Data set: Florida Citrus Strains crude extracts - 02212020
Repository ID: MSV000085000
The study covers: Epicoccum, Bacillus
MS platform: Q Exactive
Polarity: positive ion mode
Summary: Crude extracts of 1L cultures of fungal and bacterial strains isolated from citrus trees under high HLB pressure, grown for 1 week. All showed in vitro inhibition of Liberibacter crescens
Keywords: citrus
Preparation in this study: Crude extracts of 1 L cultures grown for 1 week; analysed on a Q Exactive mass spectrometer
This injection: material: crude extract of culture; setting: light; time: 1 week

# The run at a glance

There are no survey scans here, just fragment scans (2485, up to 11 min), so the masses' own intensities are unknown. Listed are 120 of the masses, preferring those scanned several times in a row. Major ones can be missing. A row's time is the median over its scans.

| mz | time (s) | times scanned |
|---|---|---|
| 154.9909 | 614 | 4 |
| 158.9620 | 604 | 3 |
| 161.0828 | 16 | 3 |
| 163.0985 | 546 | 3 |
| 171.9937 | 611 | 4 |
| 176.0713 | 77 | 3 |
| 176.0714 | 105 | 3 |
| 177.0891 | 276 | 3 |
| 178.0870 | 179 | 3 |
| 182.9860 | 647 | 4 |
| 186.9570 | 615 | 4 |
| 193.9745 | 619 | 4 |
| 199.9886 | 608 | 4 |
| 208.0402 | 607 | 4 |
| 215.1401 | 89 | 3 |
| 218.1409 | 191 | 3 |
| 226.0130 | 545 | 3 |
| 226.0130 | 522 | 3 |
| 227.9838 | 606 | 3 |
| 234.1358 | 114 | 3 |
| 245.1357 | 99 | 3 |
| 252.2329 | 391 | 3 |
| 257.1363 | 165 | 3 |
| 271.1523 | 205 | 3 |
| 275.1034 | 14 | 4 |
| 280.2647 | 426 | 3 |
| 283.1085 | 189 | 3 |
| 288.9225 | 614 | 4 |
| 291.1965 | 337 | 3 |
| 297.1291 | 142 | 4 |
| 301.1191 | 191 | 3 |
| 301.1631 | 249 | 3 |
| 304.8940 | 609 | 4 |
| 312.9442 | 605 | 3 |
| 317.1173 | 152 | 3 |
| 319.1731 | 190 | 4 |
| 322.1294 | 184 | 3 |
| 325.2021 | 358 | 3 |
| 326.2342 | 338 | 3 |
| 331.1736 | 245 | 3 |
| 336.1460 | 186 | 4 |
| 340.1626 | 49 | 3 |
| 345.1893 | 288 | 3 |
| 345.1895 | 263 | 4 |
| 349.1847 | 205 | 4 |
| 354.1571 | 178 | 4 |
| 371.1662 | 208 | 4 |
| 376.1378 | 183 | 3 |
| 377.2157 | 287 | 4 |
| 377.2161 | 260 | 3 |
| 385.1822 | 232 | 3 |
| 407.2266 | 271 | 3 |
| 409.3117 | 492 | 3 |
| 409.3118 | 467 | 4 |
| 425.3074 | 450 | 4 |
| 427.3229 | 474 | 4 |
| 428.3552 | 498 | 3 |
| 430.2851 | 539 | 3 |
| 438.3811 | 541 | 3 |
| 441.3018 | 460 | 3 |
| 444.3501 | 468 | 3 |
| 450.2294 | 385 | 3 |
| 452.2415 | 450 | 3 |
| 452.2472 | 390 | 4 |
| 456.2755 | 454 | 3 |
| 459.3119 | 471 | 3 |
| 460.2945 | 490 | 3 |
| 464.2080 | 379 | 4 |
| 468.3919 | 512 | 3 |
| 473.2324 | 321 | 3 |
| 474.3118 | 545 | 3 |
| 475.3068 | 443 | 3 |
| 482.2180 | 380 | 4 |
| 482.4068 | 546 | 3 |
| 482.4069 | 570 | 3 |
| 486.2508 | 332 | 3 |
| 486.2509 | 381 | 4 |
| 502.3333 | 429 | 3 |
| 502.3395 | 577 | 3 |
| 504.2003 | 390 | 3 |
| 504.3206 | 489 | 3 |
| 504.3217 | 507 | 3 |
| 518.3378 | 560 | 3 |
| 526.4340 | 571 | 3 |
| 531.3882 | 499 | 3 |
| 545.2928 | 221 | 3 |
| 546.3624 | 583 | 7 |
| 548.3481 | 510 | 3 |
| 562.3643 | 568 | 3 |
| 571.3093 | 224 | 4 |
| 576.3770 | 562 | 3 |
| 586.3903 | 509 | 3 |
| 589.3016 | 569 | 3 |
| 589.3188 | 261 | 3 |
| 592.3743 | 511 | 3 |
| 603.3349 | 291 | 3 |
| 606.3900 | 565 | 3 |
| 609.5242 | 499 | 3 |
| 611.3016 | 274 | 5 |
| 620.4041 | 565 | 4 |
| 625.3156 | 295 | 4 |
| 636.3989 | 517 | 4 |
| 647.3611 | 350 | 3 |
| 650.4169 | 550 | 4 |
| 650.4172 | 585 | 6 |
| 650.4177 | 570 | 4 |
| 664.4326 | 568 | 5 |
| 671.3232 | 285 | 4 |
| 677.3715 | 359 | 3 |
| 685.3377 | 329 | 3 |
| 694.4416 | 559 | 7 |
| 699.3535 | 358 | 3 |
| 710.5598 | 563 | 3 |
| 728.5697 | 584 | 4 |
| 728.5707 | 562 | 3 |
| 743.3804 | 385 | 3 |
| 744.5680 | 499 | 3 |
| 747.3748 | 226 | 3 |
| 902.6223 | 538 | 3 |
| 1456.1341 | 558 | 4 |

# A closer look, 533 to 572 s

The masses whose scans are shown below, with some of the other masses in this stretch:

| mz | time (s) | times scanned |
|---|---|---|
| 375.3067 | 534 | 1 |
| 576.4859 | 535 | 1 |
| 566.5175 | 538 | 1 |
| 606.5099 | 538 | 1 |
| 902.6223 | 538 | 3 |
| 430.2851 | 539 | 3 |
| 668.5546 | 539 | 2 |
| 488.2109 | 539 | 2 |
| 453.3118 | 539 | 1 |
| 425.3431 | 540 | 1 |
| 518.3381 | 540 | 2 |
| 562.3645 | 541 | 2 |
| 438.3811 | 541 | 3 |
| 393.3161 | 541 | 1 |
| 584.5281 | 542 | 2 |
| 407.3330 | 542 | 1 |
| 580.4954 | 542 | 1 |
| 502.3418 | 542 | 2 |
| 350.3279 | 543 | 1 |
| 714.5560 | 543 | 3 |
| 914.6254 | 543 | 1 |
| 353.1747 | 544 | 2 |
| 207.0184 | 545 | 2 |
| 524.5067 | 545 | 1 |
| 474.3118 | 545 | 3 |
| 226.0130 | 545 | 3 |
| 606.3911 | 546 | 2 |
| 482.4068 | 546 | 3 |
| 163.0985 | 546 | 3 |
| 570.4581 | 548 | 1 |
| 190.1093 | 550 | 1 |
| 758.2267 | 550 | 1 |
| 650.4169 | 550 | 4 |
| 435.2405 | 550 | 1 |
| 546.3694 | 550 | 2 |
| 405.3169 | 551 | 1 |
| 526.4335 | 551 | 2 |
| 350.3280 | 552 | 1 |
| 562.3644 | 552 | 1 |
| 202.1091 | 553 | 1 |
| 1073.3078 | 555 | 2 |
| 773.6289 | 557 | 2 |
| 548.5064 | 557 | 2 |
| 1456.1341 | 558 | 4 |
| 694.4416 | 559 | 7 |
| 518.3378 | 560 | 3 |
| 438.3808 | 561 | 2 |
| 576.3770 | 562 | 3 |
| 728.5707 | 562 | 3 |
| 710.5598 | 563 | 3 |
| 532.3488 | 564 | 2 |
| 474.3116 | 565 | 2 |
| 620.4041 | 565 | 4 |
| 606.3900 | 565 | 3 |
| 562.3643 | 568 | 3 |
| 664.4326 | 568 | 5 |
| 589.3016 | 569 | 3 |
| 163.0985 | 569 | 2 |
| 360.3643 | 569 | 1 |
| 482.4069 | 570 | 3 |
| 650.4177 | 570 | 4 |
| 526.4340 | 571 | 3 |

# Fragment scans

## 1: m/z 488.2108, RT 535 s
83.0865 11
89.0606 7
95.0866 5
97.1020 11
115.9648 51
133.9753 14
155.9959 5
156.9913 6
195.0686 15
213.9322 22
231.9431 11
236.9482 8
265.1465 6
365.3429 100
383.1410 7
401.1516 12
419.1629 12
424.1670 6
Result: By mass alone: 97.1020 C7H13+, 95.0866 C7H11+, 89.0606 C4H9O2+, 83.0865 C6H11+.

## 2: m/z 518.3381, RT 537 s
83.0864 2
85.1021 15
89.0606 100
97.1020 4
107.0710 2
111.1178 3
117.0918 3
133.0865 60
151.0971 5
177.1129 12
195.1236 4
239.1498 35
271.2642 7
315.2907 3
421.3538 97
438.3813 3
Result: [M+NH4]+ of C23H48O9S; probably CCCCCCCCCCCCCOCCOCCOCCOCCOCCOS(=O)(=O)O or a near isomer. (p = 0.70). Class: Organic sulfuric acids and derivatives.
Peak formulas, by exact mass: 421.3538 C23H49O6+ | 271.2642 C17H35O2+ | 239.1498 C10H23O6+ | 177.1129 C8H17O4+ | 151.0971 C6H15O4+ | 133.0865 C6H13O3+ | 89.0606 C4H9O2+ | 85.1021 C6H13+

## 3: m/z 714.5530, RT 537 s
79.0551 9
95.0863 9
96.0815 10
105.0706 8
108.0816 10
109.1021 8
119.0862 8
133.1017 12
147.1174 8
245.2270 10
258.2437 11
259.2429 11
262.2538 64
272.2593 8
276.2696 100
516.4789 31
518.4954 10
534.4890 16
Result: C40H76NO9+; most likely C40H75NO9 as [M+H]+. No structure assigned. (p = 0.98). Class: Sphingolipids.
Peak formulas, by exact mass: 534.4890 C34H64NO3+ | 518.4954 C34H64NO2+ | 516.4789 C34H62NO2+ | 276.2696 C19H34N+ | 272.2593 C16H34NO2+ | 262.2538 C18H32N+ | 259.2429 C19H31+ | 258.2437 C15H32NO2+ | 245.2270 C18H29+ | 147.1174 C11H15+ | 133.1017 C10H13+ | 119.0862 C9H11+ | 109.1021 C8H13+ | 108.0816 C7H10N+ | 105.0706 C8H9+ | 96.0815 C6H10N+ | 95.0863 C7H11+ | 79.0551 C6H7+

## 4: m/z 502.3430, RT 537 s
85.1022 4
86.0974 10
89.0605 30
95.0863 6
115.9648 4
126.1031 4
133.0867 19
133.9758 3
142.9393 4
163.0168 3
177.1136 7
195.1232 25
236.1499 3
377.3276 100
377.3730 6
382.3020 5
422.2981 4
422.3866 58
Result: Precursor loses SO3 to 422.3866. By mass alone: 133.0867 C6H13O3+, 95.0863 C7H11+, 89.0605 C4H9O2+, 86.0974 C5H12N+.

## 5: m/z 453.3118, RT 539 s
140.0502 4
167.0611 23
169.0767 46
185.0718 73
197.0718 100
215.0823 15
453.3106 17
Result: Ranked ion formulas (unconfirmed): C28H41N2O3+ 0.34.

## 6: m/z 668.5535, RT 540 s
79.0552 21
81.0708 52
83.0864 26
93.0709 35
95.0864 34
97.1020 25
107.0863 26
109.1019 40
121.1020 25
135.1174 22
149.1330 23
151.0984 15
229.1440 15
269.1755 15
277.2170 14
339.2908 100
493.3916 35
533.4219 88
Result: By mass alone: 151.0984 C7H11N4+, 149.1330 C11H17+, 135.1174 C10H15+, 121.1020 C9H13+, 109.1019 C8H13+, 107.0863 C8H11+, 97.1020 C7H13+, 95.0864 C7H11+, 93.0709 C7H9+, 83.0864 C6H11+, 81.0708 C6H9+, 79.0552 C6H7+.

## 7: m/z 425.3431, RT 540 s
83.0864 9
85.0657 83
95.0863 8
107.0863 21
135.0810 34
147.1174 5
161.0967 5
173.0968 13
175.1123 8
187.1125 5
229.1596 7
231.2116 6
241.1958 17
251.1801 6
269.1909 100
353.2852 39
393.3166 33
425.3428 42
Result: The ion is C29H45O2+. (p = 0.98).
Peak formulas, by exact mass: 425.3428 C29H45O2+ (precursor) | 393.3166 C28H41O+ | 353.2852 C25H37O+ | 269.1909 C19H25O+ | 251.1801 C19H23+ | 241.1958 C18H25+ | 231.2116 C17H27+ | 229.1596 C16H21O+ | 187.1125 C13H15O+ | 175.1123 C12H15O+ | 173.0968 C12H13O+ | 161.0967 C11H13O+ | 147.1174 C11H15+ | 135.0810 C9H11O+ | 107.0863 C8H11+ | 95.0863 C7H11+ | 85.0657 C5H9O+ | 83.0864 C6H11+

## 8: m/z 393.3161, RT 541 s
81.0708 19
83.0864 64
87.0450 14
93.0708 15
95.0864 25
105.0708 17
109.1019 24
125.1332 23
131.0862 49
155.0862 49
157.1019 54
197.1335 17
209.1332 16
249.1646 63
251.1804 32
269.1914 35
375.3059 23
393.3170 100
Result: The ion is C28H41O+. (p = 0.99).
Peak formulas, by exact mass: 393.3170 C28H41O+ (precursor) | 375.3059 C28H39+ | 269.1914 C19H25O+ | 251.1804 C19H23+ | 249.1646 C19H21+ | 209.1332 C16H17+ | 197.1335 C15H17+ | 157.1019 C12H13+ | 155.0862 C12H11+ | 131.0862 C10H11+ | 125.1332 C9H17+ | 109.1019 C8H13+ | 105.0708 C8H9+ | 95.0864 C7H11+ | 93.0708 C7H9+ | 83.0864 C6H11+ | 81.0708 C6H9+

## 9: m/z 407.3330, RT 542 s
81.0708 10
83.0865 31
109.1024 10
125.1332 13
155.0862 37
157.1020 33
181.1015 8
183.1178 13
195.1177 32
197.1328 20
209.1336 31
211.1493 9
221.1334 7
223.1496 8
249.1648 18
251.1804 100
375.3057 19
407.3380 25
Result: The ion is C29H43O+. (p = 1.00).
Peak formulas, by exact mass: 375.3057 C28H39+ | 251.1804 C19H23+ | 249.1648 C19H21+ | 223.1496 C17H19+ | 221.1334 C17H17+ | 211.1493 C16H19+ | 209.1336 C16H17+ | 197.1328 C15H17+ | 195.1177 C15H15+ | 183.1178 C14H15+ | 181.1015 C14H13+ | 157.1020 C12H13+ | 155.0862 C12H11+ | 125.1332 C9H17+ | 109.1024 C8H13+ | 83.0865 C6H11+ | 81.0708 C6H9+

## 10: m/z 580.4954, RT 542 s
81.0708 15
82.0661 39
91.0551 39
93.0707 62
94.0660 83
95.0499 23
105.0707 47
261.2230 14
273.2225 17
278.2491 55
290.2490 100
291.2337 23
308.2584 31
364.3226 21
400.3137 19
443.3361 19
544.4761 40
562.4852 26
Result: C35H66NO5+; most likely C35H65NO5 as [M+H]+. No structure assigned. (p = 0.90).
Peak formulas, by exact mass: 562.4852 C35H64NO4+ | 544.4761 C35H62NO3+ | 364.3226 C23H42NO2+ | 291.2337 C19H31O2+ | 290.2490 C19H32NO+ | 278.2491 C18H32NO+ | 273.2225 C19H29O+ | 261.2230 C18H29O+ | 105.0707 C8H9+ | 95.0499 C6H7O+ | 94.0660 C6H8N+ | 93.0707 C7H9+ | 91.0551 C7H7+ | 82.0661 C5H8N+ | 81.0708 C6H9+

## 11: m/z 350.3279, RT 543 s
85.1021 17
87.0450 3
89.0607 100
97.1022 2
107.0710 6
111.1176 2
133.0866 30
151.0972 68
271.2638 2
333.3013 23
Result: C19H44NO4+; most likely C19H40O4 as [M+NH4]+. No structure assigned. (p = 0.96). Class: Organooxygen compounds.
Peak formulas, by exact mass: 333.3013 C19H41O4+ | 151.0972 C6H15O4+ | 107.0710 C4H11O3+ | 85.1021 C6H13+

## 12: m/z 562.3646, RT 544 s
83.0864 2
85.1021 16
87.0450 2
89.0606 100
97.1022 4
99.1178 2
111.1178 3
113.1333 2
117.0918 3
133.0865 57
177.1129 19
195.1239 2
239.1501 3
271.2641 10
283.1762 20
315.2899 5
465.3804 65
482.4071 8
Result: C25H56NO10S+; most likely C25H52O10S as [M+NH4]+. No structure assigned. (p = 0.92). Class: Organic sulfuric acids and derivatives.
Candidates for C25H52O10S [M+NH4]+, with the chance of each: CCCCCCCCCCCCCOCCOCCOCCOCCOCCOCCOS(=O)(=O)O: 0.47 | other: 0.53
Peak formulas, by exact mass: 465.3804 C25H53O7+ | 315.2899 C19H39O3+ | 283.1762 C12H27O7+ | 271.2641 C17H35O2+ | 177.1129 C8H17O4+ | 133.0865 C6H13O3+ | 89.0606 C4H9O2+ | 85.1021 C6H13+

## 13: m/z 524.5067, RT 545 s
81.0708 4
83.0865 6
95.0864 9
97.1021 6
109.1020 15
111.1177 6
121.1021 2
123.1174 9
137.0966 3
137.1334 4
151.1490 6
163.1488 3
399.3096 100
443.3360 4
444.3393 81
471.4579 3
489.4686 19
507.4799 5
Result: Best ion formula, uncertain: C33H66NO3+. This scan alone may not settle the call. Much of the strong signal is not assigned to this ion.

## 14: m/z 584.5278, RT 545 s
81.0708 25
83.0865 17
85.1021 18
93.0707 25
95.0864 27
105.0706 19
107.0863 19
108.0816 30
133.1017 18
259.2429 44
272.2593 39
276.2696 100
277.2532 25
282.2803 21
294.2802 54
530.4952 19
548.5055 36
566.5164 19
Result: Tentatively the lipid Cer 35:1;O4 (C35H69NO5, [M+H]+). (p = 0.54).
Peak formulas, by exact mass: 566.5164 C35H68NO4+ | 548.5055 C35H66NO3+ | 530.4952 C35H64NO2+ | 294.2802 C19H36NO+ | 282.2803 C18H36NO+ | 277.2532 C19H33O+ | 276.2696 C19H34N+ | 272.2593 C16H34NO2+ | 259.2429 C19H31+ | 133.1017 C10H13+ | 108.0816 C7H10N+ | 107.0863 C8H11+ | 105.0706 C8H9+ | 95.0864 C7H11+ | 93.0707 C7H9+ | 85.1021 C6H13+ | 83.0865 C6H11+ | 81.0708 C6H9+

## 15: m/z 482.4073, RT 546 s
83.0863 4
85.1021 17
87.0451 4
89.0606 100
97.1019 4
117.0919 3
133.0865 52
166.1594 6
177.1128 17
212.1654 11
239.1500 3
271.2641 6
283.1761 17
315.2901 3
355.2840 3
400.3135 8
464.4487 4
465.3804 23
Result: C25H56NO7+; most likely C25H52O7 as [M+NH4]+. No structure assigned. (p = 0.97). Class: Organooxygen compounds.
Peak formulas, by exact mass: 465.3804 C25H53O7+ | 283.1761 C12H27O7+ | 212.1654 C12H22NO2+ | 166.1594 C11H20N+ | 85.1021 C6H13+

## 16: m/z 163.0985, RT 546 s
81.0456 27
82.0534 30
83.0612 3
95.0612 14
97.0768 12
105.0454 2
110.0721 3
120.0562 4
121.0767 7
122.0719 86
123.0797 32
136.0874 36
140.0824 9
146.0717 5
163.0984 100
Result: The ion is C8H11N4+. (p = 1.00).
Peak formulas, by exact mass: 163.0984 C8H11N4+ (precursor) | 146.0717 C8H8N3+ | 136.0874 C7H10N3+ | 123.0797 C6H9N3+• | 122.0719 C6H8N3+ | 121.0767 C7H9N2+ | 120.0562 C6H6N3+ | 97.0768 C5H9N2+ | 95.0612 C5H7N2+ | 81.0456 C4H5N2+

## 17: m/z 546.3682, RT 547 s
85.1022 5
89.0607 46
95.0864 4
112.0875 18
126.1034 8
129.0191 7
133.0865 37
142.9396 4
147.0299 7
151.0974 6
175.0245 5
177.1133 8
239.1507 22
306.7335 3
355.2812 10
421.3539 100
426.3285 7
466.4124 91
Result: Precursor loses SO3 to 466.4124. By mass alone: 151.0974 C6H15O4+, 147.0299 C5H7O5+, 133.0865 C6H13O3+, 129.0191 C5H5O4+, 126.1034 C6H12N3+, 112.0875 C5H10N3+, 89.0607 C4H9O2+.

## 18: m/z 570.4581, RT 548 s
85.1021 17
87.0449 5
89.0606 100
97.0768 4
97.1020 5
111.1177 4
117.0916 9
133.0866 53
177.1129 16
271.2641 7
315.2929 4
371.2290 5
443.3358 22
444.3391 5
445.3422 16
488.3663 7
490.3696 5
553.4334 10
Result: C29H64NO9+; most likely C29H60O9 as [M+NH4]+. No structure assigned. (p = 0.95). Class: Organooxygen compounds.
Peak formulas, by exact mass: 553.4334 C29H61O9+ | 371.2290 C16H35O9+ | 271.2641 C17H35O2+ | 177.1129 C8H17O4+ | 133.0866 C6H13O3+ | 117.0916 C6H13O2+ | 97.1020 C7H13+ | 89.0606 C4H9O2+ | 87.0449 C4H7O2+ | 85.1021 C6H13+

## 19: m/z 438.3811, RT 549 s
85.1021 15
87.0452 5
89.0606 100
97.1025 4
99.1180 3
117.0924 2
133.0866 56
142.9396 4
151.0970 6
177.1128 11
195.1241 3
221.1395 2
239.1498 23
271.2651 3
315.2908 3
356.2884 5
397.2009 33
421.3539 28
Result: C23H52NO6+; most likely C23H48O6 as [M+NH4]+. No structure assigned. (p = 0.97). Class: Organooxygen compounds.
Peak formulas, by exact mass: 421.3539 C23H49O6+ | 239.1498 C10H23O6+ | 151.0970 C6H15O4+ | 97.1025 C7H13+ | 87.0452 C4H7O2+ | 85.1021 C6H13+

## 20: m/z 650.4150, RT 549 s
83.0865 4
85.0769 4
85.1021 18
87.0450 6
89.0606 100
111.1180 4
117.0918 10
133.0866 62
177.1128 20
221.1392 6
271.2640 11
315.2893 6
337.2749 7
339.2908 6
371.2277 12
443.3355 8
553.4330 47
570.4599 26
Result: Tentatively CCCCCCCCCCCCCOCCOCCOCCOCCOCCOCCOCCOCCOS(=O)(=O)O or a related isomer (C29H60O12S, [M+NH4]+). (p = 0.51). Class: Organic sulfuric acids and derivatives.
Candidates for C29H60O12S [M+NH4]+, with the chance of each: CCCCCCCCCCCCCOCCOCCOCCOCCOCCOCCOCCOCCOS(=O)(=O)O: 0.40 | other: 0.60
Peak formulas, by exact mass: 553.4330 C29H61O9+ | 339.2908 C21H39O3+ | 337.2749 C21H37O3+ | 271.2640 C17H35O2+ | 221.1392 C10H21O5+ | 177.1128 C8H17O4+ | 133.0866 C6H13O3+ | 117.0918 C6H13O2+ | 111.1180 C8H15+ | 89.0606 C4H9O2+ | 87.0450 C4H7O2+ | 85.1021 C6H13+ | 83.0865 C6H11+

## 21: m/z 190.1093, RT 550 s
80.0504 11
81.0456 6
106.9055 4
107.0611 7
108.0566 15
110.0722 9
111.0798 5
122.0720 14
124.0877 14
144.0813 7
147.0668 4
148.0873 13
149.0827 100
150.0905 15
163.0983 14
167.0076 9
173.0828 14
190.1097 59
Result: The ion is C9H12N5+. (p = 0.99).
Peak formulas, by exact mass: 190.1097 C9H12N5+ (precursor) | 173.0828 C9H9N4+ | 163.0983 C8H11N4+ | 150.0905 C7H10N4+• | 149.0827 C7H9N4+ | 148.0873 C8H10N3+ | 147.0668 C7H7N4+ | 124.0877 C6H10N3+ | 122.0720 C6H8N3+ | 110.0722 C5H8N3+ | 108.0566 C5H6N3+ | 107.0611 C6H7N2+ | 81.0456 C4H5N2+ | 80.0504 C5H6N+

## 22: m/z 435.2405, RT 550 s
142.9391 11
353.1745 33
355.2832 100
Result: [M+Na]+ of C19H40O7S; probably 2-[2-(2-tridecoxyethoxy)ethoxy]ethyl hydrogen sulfate, CCCCCCCCCCCCCOCCOCCOCCOS(=O)(=O)O or a near isomer. (p = 0.71).
Peak formulas, by exact mass: 355.2832 C19H40NaO4+

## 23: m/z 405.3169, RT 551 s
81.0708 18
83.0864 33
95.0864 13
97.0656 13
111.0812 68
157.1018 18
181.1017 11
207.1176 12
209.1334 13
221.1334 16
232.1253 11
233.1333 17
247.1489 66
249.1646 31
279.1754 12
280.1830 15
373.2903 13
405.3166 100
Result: Level 4: C29H41O+.
Peak formulas, by exact mass: 405.3166 C29H41O+ (precursor) | 373.2903 C28H37+ | 280.1830 C20H24O+• | 279.1754 C20H23O+ | 249.1646 C19H21+ | 247.1489 C19H19+ | 233.1333 C18H17+ | 232.1253 C18H16+• | 221.1334 C17H17+ | 209.1334 C16H17+ | 207.1176 C16H15+ | 181.1017 C14H13+ | 157.1018 C12H13+ | 111.0812 C7H11O+ | 97.0656 C6H9O+ | 95.0864 C7H11+ | 83.0864 C6H11+ | 81.0708 C6H9+

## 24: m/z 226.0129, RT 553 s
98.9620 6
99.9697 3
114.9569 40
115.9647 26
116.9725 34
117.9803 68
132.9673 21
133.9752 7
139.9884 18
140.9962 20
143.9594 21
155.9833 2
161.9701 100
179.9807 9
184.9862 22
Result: Likely inorganic or metal-containing ion. (p = 0.80)

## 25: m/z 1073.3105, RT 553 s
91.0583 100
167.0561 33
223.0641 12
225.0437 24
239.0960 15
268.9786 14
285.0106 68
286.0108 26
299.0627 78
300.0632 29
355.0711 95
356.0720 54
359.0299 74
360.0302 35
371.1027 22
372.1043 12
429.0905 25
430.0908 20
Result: Likely siloxane background ion. (p = 0.95)

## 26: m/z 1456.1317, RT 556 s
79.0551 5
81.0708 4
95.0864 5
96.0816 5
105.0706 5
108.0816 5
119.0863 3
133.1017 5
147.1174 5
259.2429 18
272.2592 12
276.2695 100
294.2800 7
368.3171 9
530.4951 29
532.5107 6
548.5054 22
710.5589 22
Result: Probably HexCer 35:2;O3, C41H77NO9, as [2M+H]+. This ion alone may not settle the call. (p = 0.84).
Peak formulas, by exact mass: 368.3171 C22H42NO3+ | 294.2800 C19H36NO+ | 276.2695 C19H34N+ | 272.2592 C16H34NO2+ | 259.2429 C19H31+ | 147.1174 C11H15+ | 133.1017 C10H13+ | 108.0816 C7H10N+ | 105.0706 C8H9+ | 96.0816 C6H10N+ | 95.0864 C7H11+ | 79.0551 C6H7+

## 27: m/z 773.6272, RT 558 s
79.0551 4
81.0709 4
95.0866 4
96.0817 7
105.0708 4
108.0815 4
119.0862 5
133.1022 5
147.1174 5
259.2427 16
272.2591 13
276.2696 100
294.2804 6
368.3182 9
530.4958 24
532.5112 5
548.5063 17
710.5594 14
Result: By mass alone: 147.1174 C11H15+, 133.1022 C10H13+, 96.0817 C6H10N+.

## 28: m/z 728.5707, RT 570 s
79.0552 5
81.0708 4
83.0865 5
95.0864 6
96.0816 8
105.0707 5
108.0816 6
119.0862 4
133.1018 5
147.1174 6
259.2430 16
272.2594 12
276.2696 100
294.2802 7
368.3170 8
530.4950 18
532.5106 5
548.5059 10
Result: This mass peaks at the same time as that of scan 26, and the two masses fit one molecule, C41H77NO9, as [2M+H]+ there and [M+H]+ here. Lipid HexCer 35:2;O3 (C41H77NO9, [M+H]+); chains and positions are not fixed. (p = 0.93).
Peak formulas, by exact mass: 548.5059 C35H66NO3+ | 532.5106 C35H66NO2+ | 530.4950 C35H64NO2+ | 368.3170 C22H42NO3+ | 294.2802 C19H36NO+ | 276.2696 C19H34N+ | 272.2594 C16H34NO2+ | 259.2430 C19H31+ | 147.1174 C11H15+ | 133.1018 C10H13+ | 119.0862 C9H11+ | 108.0816 C7H10N+ | 105.0707 C8H9+ | 96.0816 C6H10N+ | 95.0864 C7H11+ | 83.0865 C6H11+ | 81.0708 C6H9+ | 79.0552 C6H7+

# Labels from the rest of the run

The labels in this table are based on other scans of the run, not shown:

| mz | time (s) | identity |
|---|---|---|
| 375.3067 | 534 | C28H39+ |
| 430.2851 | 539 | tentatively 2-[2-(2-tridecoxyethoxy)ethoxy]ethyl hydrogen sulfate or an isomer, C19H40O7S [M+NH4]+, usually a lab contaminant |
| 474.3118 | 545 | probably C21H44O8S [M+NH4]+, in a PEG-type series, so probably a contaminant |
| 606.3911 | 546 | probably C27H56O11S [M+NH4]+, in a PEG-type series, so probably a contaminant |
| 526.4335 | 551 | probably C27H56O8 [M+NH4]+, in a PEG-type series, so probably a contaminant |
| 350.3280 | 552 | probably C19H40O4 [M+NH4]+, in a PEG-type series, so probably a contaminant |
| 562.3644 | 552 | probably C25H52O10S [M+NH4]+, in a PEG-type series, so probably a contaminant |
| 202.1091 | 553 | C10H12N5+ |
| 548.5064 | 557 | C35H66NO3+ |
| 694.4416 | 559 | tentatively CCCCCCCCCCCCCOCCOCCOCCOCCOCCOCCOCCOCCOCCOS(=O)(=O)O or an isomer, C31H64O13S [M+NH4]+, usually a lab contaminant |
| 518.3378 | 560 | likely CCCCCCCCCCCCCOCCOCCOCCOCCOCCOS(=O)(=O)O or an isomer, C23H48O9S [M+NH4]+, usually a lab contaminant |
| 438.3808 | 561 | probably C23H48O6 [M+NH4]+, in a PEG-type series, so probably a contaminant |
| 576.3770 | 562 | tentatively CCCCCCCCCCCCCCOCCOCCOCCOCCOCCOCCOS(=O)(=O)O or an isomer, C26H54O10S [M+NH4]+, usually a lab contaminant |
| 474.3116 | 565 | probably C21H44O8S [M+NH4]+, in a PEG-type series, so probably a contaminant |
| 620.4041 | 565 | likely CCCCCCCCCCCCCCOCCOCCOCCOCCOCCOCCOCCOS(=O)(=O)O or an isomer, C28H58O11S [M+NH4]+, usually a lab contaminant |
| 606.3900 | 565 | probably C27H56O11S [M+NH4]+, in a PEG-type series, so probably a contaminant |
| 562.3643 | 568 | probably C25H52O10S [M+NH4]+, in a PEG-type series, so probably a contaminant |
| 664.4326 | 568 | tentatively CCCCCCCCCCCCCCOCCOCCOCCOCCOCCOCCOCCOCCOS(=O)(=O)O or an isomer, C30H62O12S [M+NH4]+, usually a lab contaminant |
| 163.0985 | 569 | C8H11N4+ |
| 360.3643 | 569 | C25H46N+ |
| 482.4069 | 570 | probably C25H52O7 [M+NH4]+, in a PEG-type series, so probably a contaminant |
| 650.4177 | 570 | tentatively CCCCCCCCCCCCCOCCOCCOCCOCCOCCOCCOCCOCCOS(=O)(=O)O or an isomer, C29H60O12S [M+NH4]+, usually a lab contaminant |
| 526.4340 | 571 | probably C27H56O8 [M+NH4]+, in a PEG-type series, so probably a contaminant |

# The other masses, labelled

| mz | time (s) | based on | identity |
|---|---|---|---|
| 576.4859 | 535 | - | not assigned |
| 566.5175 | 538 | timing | probably [M+H-H2O]+ of the molecule that gives 584.5281 (tentatively Cer 35:1;O4) |
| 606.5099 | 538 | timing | probably [M+Na]+ of the molecule that gives 584.5281 (tentatively Cer 35:1;O4) |
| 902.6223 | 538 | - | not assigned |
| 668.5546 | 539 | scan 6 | not assigned |
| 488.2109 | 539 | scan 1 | not assigned |
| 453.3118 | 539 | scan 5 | not assigned |
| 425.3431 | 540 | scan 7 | C29H45O2+ |
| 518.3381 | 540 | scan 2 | likely CCCCCCCCCCCCCOCCOCCOCCOCCOCCOS(=O)(=O)O or an isomer, C23H48O9S [M+NH4]+, usually a lab contaminant |
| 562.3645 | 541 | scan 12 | probably C25H52O10S [M+NH4]+, in a PEG-type series, so probably a contaminant |
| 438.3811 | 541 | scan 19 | probably C23H48O6 [M+NH4]+, in a PEG-type series, so probably a contaminant |
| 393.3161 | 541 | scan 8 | C28H41O+ |
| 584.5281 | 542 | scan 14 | tentatively Cer 35:1;O4, C35H69NO5 [M+H]+ |
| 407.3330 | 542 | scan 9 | C29H43O+ |
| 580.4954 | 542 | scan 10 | probably C35H65NO5 [M+H]+ |
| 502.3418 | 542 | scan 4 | not assigned |
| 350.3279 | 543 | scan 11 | probably C19H40O4 [M+NH4]+, in a PEG-type series, so probably a contaminant |
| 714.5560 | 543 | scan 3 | probably C40H75NO9 [M+H]+ |
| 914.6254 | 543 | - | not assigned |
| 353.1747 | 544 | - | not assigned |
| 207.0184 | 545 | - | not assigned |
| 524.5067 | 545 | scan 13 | tentatively C33H66NO3+ (the spectrum may be mixed) |
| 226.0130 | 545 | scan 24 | probably an inorganic or metal-containing ion |
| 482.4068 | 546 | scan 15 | probably C25H52O7 [M+NH4]+, in a PEG-type series, so probably a contaminant |
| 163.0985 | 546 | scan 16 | C8H11N4+ |
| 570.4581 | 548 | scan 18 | probably C29H60O9 [M+NH4]+, in a PEG-type series, so probably a contaminant |
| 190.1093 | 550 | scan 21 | C9H12N5+ |
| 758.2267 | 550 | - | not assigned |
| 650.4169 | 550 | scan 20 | tentatively CCCCCCCCCCCCCOCCOCCOCCOCCOCCOCCOCCOCCOS(=O)(=O)O or an isomer, C29H60O12S [M+NH4]+, usually a lab contaminant |
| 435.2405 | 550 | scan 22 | likely 2-[2-(2-tridecoxyethoxy)ethoxy]ethyl hydrogen sulfate or an isomer, C19H40O7S [M+Na]+, usually a lab contaminant |
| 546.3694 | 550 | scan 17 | not assigned |
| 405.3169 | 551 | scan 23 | C29H41O+ |
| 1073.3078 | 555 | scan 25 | probably a siloxane background ion |
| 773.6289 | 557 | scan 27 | not assigned |
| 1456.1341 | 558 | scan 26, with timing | probably [2M+H]+ of the molecule that gives 728.5707 (HexCer 35:2;O3) |
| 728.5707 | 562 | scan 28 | HexCer 35:2;O3, C41H77NO9 [M+H]+ |
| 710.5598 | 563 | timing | probably [M+H-H2O]+ of the molecule that gives 728.5707 (HexCer 35:2;O3) |
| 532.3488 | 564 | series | probably a PEG-type polymer or detergent, in a series 44.026 Da apart in neutral mass |
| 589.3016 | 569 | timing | probably [M+2Na-H]+ of the molecule that gives 562.3643 (C25H52O10S), in a PEG-type series, so probably a contaminant |

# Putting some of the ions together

- At 542 s, 3 masses probably come from one molecule, tentatively Cer 35:1;O4 (C35H69NO5): 584.5281 [M+H]+, 606.5099 [M+Na]+ and 566.5175 [M+H-H2O]+.
- At 562 s, 3 masses probably come from one molecule, HexCer 35:2;O3 (C41H77NO9): 728.5707 [M+H]+, 710.5598 [M+H-H2O]+ and 1456.1341 [2M+H]+.
- At 568 s, 2 masses probably come from one molecule, C25H52O10S, in a PEG-type series, so probably a contaminant: 562.3643 [M+NH4]+ and 589.3016 [M+2Na-H]+.